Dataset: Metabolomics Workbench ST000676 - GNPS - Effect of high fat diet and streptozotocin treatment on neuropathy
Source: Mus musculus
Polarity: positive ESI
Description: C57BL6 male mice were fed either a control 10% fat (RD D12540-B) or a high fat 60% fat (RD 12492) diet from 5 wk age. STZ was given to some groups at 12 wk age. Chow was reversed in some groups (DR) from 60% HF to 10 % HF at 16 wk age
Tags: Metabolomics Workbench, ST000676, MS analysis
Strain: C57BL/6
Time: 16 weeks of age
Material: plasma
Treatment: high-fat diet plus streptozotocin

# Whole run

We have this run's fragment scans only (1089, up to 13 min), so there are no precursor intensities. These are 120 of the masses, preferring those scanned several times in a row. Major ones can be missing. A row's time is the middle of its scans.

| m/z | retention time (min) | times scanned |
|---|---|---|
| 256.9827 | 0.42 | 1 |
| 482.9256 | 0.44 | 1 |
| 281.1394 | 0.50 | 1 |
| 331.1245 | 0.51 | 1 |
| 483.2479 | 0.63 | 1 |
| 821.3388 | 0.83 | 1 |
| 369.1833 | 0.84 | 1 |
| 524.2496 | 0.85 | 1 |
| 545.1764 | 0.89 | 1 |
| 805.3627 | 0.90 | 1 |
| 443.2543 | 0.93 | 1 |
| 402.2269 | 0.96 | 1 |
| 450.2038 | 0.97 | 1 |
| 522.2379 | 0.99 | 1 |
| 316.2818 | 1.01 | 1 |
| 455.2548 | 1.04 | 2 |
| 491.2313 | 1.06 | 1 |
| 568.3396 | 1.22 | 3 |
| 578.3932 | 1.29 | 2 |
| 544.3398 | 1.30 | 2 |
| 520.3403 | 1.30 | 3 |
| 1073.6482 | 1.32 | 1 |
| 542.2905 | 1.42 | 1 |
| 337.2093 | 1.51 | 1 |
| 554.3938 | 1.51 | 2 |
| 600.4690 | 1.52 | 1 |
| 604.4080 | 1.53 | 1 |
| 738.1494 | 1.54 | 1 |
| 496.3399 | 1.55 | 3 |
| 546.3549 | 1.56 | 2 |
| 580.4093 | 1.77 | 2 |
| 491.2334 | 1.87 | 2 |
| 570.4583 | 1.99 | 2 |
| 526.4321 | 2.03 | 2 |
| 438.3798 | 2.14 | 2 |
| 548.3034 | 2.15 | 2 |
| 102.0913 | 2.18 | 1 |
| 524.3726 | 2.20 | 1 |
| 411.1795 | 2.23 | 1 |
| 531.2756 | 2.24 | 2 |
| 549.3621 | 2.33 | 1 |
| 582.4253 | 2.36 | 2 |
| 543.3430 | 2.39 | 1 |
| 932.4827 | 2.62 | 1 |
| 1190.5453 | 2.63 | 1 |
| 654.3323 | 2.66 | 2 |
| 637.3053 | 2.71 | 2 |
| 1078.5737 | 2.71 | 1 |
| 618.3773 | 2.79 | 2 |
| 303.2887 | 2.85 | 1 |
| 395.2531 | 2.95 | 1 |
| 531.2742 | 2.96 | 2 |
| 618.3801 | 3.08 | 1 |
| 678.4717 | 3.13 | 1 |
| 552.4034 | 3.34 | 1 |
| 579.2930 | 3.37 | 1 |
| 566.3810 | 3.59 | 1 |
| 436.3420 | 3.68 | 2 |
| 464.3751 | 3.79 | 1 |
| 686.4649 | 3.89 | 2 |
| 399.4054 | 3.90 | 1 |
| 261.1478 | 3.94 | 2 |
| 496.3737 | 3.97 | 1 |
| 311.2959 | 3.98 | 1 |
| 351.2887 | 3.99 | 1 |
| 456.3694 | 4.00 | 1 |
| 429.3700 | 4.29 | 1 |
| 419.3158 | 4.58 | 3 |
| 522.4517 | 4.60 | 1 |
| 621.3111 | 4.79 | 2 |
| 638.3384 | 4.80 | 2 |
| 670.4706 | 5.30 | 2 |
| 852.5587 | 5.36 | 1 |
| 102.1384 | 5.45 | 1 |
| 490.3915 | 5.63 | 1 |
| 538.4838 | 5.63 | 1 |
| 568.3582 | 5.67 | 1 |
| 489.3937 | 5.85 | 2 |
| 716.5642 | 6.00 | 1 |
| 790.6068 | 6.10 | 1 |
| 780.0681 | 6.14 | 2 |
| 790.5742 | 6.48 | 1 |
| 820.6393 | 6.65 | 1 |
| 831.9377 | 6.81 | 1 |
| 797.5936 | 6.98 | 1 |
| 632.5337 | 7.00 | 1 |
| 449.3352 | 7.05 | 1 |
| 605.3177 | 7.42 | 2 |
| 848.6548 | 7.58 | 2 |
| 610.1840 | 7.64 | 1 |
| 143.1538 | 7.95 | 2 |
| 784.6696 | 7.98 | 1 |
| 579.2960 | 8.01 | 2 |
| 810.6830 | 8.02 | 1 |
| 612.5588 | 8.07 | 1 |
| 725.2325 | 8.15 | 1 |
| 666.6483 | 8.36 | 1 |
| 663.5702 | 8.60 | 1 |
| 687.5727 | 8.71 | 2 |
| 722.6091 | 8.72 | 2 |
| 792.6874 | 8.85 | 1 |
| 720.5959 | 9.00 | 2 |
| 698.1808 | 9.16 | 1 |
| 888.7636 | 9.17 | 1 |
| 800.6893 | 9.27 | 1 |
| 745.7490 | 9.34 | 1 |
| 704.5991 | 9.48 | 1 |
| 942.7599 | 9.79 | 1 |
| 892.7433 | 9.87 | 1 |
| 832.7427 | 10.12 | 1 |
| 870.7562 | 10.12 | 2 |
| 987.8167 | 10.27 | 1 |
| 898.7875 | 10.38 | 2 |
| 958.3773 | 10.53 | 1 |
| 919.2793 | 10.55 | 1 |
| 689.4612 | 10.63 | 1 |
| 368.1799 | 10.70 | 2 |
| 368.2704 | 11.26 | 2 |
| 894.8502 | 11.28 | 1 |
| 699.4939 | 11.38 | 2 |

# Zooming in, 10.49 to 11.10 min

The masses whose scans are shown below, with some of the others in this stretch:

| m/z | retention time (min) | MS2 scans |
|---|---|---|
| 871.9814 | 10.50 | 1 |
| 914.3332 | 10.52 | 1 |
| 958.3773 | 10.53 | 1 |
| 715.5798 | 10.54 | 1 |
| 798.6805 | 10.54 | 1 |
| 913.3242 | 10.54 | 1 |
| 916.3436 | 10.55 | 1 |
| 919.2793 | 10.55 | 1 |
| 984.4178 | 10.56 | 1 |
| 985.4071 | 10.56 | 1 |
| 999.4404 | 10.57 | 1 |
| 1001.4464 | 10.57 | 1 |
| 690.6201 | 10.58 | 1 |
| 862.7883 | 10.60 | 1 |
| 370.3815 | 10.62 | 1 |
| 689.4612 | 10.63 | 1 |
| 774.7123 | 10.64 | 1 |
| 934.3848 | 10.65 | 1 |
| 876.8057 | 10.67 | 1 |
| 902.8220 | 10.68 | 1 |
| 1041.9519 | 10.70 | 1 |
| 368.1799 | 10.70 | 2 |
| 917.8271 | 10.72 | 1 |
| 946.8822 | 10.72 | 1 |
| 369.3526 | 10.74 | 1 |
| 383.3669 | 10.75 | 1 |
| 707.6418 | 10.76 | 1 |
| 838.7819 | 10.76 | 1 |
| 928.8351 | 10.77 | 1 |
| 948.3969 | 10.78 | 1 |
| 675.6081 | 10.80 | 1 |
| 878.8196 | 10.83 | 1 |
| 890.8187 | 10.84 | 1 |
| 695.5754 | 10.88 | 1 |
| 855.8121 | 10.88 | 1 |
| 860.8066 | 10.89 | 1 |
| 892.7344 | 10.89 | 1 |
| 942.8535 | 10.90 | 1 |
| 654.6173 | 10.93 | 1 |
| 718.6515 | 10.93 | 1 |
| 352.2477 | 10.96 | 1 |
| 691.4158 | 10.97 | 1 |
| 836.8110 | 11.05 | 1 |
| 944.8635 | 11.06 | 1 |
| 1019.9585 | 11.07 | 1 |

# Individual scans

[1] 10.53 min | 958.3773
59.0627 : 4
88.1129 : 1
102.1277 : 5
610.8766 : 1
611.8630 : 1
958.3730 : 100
Fragments with one fitting formula: 102.1277 C6H16N+, 88.1129 C5H14N+.

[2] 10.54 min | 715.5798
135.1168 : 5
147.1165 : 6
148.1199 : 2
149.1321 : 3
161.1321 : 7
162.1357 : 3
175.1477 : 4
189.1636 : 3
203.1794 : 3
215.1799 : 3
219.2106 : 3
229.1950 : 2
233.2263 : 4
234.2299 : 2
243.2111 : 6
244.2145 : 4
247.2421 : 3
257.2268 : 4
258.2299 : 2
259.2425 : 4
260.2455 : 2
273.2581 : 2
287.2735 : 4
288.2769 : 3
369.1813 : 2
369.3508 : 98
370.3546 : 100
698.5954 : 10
Fragments with one fitting formula: 161.1321 C12H17+, 147.1165 C11H15+.

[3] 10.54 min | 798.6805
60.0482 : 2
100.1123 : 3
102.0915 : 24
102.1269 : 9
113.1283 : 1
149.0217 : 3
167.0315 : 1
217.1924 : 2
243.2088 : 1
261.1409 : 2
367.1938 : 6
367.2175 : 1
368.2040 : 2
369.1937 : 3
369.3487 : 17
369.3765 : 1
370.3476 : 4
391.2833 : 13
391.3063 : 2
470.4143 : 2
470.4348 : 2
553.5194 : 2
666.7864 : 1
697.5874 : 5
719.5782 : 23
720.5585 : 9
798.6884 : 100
Fragments with one fitting formula: 102.1269 C6H16N+, 100.1123 C6H14N+.

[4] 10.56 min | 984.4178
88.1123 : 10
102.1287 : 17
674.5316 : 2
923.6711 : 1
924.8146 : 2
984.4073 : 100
Fragments with one fitting formula: 102.1287 C6H16N+, 88.1123 C5H14N+.

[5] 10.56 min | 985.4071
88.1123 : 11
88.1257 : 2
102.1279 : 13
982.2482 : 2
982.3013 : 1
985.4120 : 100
Fragments with one fitting formula: 102.1279 C6H16N+, 88.1123 C5H14N+.

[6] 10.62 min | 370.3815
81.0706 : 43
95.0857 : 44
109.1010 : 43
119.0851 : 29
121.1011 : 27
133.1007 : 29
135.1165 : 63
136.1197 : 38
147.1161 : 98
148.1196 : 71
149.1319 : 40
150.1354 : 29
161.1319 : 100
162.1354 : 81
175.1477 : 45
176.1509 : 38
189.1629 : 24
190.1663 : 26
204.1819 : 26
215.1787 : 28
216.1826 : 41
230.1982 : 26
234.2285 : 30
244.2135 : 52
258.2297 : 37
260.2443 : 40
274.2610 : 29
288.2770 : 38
Fragments with one fitting formula: 135.1165 C10H15+, 133.1007 C10H13+, 121.1011 C9H13+, 119.0851 C9H11+, 109.1010 C8H13+, 95.0857 C7H11+, 81.0706 C6H9+.

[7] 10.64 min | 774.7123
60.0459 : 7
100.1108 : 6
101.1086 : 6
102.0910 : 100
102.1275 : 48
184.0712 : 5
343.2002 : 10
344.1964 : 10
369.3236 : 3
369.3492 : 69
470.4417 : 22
Ion formula probably C53H92NO2+. Estimated probability 0.61.
Peak assignments: 369.3492 = C27H45+

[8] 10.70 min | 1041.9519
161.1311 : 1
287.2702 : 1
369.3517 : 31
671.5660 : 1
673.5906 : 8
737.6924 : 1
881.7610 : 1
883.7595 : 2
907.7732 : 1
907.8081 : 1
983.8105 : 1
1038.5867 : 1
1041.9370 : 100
Ion formula probably C66H125N2O6+. Another ion of the same compound would help confirm this. Estimated probability 0.69.
Peak assignments: 369.3517 = C27H45+; 673.5906 = C42H77N2O4+

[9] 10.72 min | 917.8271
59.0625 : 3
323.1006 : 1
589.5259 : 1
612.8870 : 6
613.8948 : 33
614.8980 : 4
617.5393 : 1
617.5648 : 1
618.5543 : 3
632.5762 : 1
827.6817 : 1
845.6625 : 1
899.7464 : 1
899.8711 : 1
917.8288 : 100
Composition C57H109N2O6+; not identified further. Another ion of the same compound would help confirm this.

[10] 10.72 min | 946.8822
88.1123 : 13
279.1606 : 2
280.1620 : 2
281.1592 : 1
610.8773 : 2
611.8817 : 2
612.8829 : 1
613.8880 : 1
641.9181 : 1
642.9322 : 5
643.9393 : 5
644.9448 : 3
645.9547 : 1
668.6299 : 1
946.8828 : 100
Ion formula probably C60H116NO6+.

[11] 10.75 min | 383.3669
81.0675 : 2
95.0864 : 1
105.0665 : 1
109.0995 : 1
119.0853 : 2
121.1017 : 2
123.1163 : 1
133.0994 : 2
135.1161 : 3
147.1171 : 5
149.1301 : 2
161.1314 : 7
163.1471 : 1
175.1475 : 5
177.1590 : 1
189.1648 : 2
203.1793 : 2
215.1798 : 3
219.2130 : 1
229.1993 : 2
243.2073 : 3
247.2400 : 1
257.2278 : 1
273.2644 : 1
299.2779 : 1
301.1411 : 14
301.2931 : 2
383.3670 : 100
Composition C28H47+; not identified further. Estimated probability 0.91. Likely class: Steroids and steroid derivatives.
Ranked candidates: Campesterol, CC(C)C(C)CCC(C)C1CCC2C3CC=C4CC(O)CCC4(C)C3CCC12C as [M+H-H2O]+ (0.11); C=C1CCC2(C)C(=CCC3C2CCC2(C)C(C(C)CCCC(C)C)CCC32)C1 as [M+H]+ (0.07); 6alpha-hydroxycampestanol, CC(C)C(C)CCC(C)C1CCC2C3CC(O)C4CC(O)CCC4(C)C3CCC12C as [M+H-2H2O]+ (0.04); not listed (0.78)
Peak assignments: 95.0864 = C7H11+; 119.0853 = C9H11+; 121.1017 = C9H13+; 123.1163 = C9H15+; 135.1161 = C10H15+; 147.1171 = C11H15+; 161.1314 = C12H17+; 163.1471 = C12H19+; 175.1475 = C13H19+; 189.1648 = C14H21+ (loss of C14H26); 203.1793 = C15H23+ (loss of C13H24); 215.1798 = C16H23+ (loss of C12H24); 247.2400 = C18H31+ (loss of C10H16); 257.2278 = C19H29+ (loss of C9H18); 383.3670 = precursor

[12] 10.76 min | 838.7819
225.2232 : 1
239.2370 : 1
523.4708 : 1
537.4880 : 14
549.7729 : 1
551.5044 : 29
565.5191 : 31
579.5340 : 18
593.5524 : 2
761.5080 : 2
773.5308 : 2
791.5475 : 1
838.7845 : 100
Ion formula probably C52H104NO6+.
Peak assignments: 537.4880 = C34H65O4+; 551.5044 = C35H67O4+; 565.5191 = C36H69O4+; 579.5340 = C37H71O4+; 593.5524 = C38H73O4+; 838.7845 = precursor

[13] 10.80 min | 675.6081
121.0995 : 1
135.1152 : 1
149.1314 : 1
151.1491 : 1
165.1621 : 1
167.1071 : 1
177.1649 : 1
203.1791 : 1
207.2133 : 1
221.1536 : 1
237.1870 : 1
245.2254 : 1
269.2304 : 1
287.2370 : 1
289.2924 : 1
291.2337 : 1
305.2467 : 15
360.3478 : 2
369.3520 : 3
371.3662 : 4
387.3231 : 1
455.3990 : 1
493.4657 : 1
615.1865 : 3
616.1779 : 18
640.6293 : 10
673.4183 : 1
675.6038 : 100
Ion formula probably C47H79O2+. Another ion of the same compound would help confirm this.

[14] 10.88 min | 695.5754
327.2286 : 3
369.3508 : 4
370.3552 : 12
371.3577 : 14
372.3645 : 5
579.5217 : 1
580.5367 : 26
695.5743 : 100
Ion formula probably C47H76NaO2+.

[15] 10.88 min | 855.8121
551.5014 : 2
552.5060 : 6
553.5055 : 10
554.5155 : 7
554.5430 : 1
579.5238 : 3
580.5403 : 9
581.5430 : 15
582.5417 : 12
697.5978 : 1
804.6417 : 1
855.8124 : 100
Ion formula probably C52H107N2O6+. Another ion of the same compound would help confirm this. Estimated probability 0.51.
Peak assignments: 554.5155 = C34H68NO4+; 582.5417 = C36H72NO4+; 855.8124 = precursor

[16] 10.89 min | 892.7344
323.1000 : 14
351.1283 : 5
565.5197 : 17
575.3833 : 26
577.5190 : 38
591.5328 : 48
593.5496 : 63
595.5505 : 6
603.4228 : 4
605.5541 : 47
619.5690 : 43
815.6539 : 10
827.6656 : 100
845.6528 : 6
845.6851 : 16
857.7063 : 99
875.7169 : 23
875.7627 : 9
Ion formula probably C55H99NNaO6+. Another ion of the same compound would help confirm this. Estimated probability 0.57.

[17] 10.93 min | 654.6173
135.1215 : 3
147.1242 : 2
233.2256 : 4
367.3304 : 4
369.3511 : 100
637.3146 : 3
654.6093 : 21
cholesteryl ester; CE 17:1; C44H76O2; [M+NH4]+.
Peak assignments: 369.3511 = C27H45+

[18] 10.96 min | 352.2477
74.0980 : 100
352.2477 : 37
Composition C20H34NO4+; not identified further. A better scan would help confirm this.

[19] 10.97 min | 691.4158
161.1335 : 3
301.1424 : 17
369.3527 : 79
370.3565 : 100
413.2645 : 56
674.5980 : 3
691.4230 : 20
Ion formula probably C40H60NaO8+. Estimated probability 0.68.
Peak assignments: 369.3527 = C27H45+; 413.2645 = C24H38NaO4+; 691.4230 = precursor

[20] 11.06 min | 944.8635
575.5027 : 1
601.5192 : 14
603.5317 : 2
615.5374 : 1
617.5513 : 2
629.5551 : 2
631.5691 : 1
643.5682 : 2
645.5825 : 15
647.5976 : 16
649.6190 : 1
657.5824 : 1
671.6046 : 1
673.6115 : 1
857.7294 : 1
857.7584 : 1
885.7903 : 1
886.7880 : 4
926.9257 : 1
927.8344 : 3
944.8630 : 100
Composition C60H114NO6+; not identified further. Estimated probability 0.99.
Peak assignments: 575.5027 = C37H67O4+; 601.5192 = C39H69O4+; 603.5317 = C39H71O4+; 615.5374 = C40H71O4+; 617.5513 = C40H73O4+; 631.5691 = C41H75O4+; 643.5682 = C42H75O4+; 645.5825 = C42H77O4+; 647.5976 = C42H79O4+; 657.5824 = C43H77O4+; 885.7903 = C57H105O6+ (loss of C3H9N); 886.7880 = C56H104NO6+ (loss of C4H10); 927.8344 = C60H111O6+ (loss of NH3); 944.8630 = precursor

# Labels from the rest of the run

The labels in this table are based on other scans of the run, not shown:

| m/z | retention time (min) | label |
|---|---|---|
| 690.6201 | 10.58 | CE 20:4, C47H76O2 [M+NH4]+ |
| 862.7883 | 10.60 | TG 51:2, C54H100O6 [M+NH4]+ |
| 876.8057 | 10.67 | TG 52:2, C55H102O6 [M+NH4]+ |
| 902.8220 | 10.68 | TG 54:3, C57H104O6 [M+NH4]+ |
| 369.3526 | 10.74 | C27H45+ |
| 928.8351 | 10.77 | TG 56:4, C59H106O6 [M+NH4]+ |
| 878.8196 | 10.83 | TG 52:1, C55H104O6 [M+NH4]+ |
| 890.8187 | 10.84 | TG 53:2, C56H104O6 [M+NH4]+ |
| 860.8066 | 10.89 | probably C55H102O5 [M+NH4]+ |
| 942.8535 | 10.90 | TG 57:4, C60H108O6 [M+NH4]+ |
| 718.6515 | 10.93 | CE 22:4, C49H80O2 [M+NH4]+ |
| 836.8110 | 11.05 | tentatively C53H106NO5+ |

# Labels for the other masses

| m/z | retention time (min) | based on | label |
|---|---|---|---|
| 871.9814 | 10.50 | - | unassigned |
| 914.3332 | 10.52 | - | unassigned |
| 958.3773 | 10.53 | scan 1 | unassigned |
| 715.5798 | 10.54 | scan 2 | unassigned |
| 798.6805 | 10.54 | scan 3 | unassigned |
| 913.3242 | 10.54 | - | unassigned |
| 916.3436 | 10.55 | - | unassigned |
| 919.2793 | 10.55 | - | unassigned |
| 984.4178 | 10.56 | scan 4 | unassigned |
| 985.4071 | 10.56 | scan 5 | unassigned |
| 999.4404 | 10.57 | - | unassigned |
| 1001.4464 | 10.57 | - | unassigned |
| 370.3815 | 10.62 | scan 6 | unassigned |
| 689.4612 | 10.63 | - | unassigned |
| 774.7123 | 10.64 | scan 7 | tentatively C53H92NO2+ |
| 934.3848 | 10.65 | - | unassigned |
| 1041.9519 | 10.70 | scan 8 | tentatively C66H125N2O6+ |
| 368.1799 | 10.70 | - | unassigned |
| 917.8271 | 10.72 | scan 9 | probably C57H109N2O6+ |
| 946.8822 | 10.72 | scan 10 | tentatively C60H116NO6+ |
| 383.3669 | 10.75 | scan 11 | C28H47+ |
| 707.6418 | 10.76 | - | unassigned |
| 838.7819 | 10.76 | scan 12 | tentatively C52H104NO6+ |
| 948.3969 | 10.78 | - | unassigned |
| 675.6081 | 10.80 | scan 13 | tentatively C47H79O2+ |
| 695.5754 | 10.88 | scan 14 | tentatively C47H76NaO2+ |
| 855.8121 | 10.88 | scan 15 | tentatively C52H107N2O6+ |
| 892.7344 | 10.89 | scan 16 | tentatively C55H99NNaO6+ |
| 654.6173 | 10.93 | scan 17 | CE 17:1, C44H76O2 [M+NH4]+ |
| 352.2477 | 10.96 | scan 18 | probably C20H34NO4+ |
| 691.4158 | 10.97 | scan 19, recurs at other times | tentatively C40H60NaO8+ (perhaps background, or a peak's tail) |
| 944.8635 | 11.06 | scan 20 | C60H114NO6+ |
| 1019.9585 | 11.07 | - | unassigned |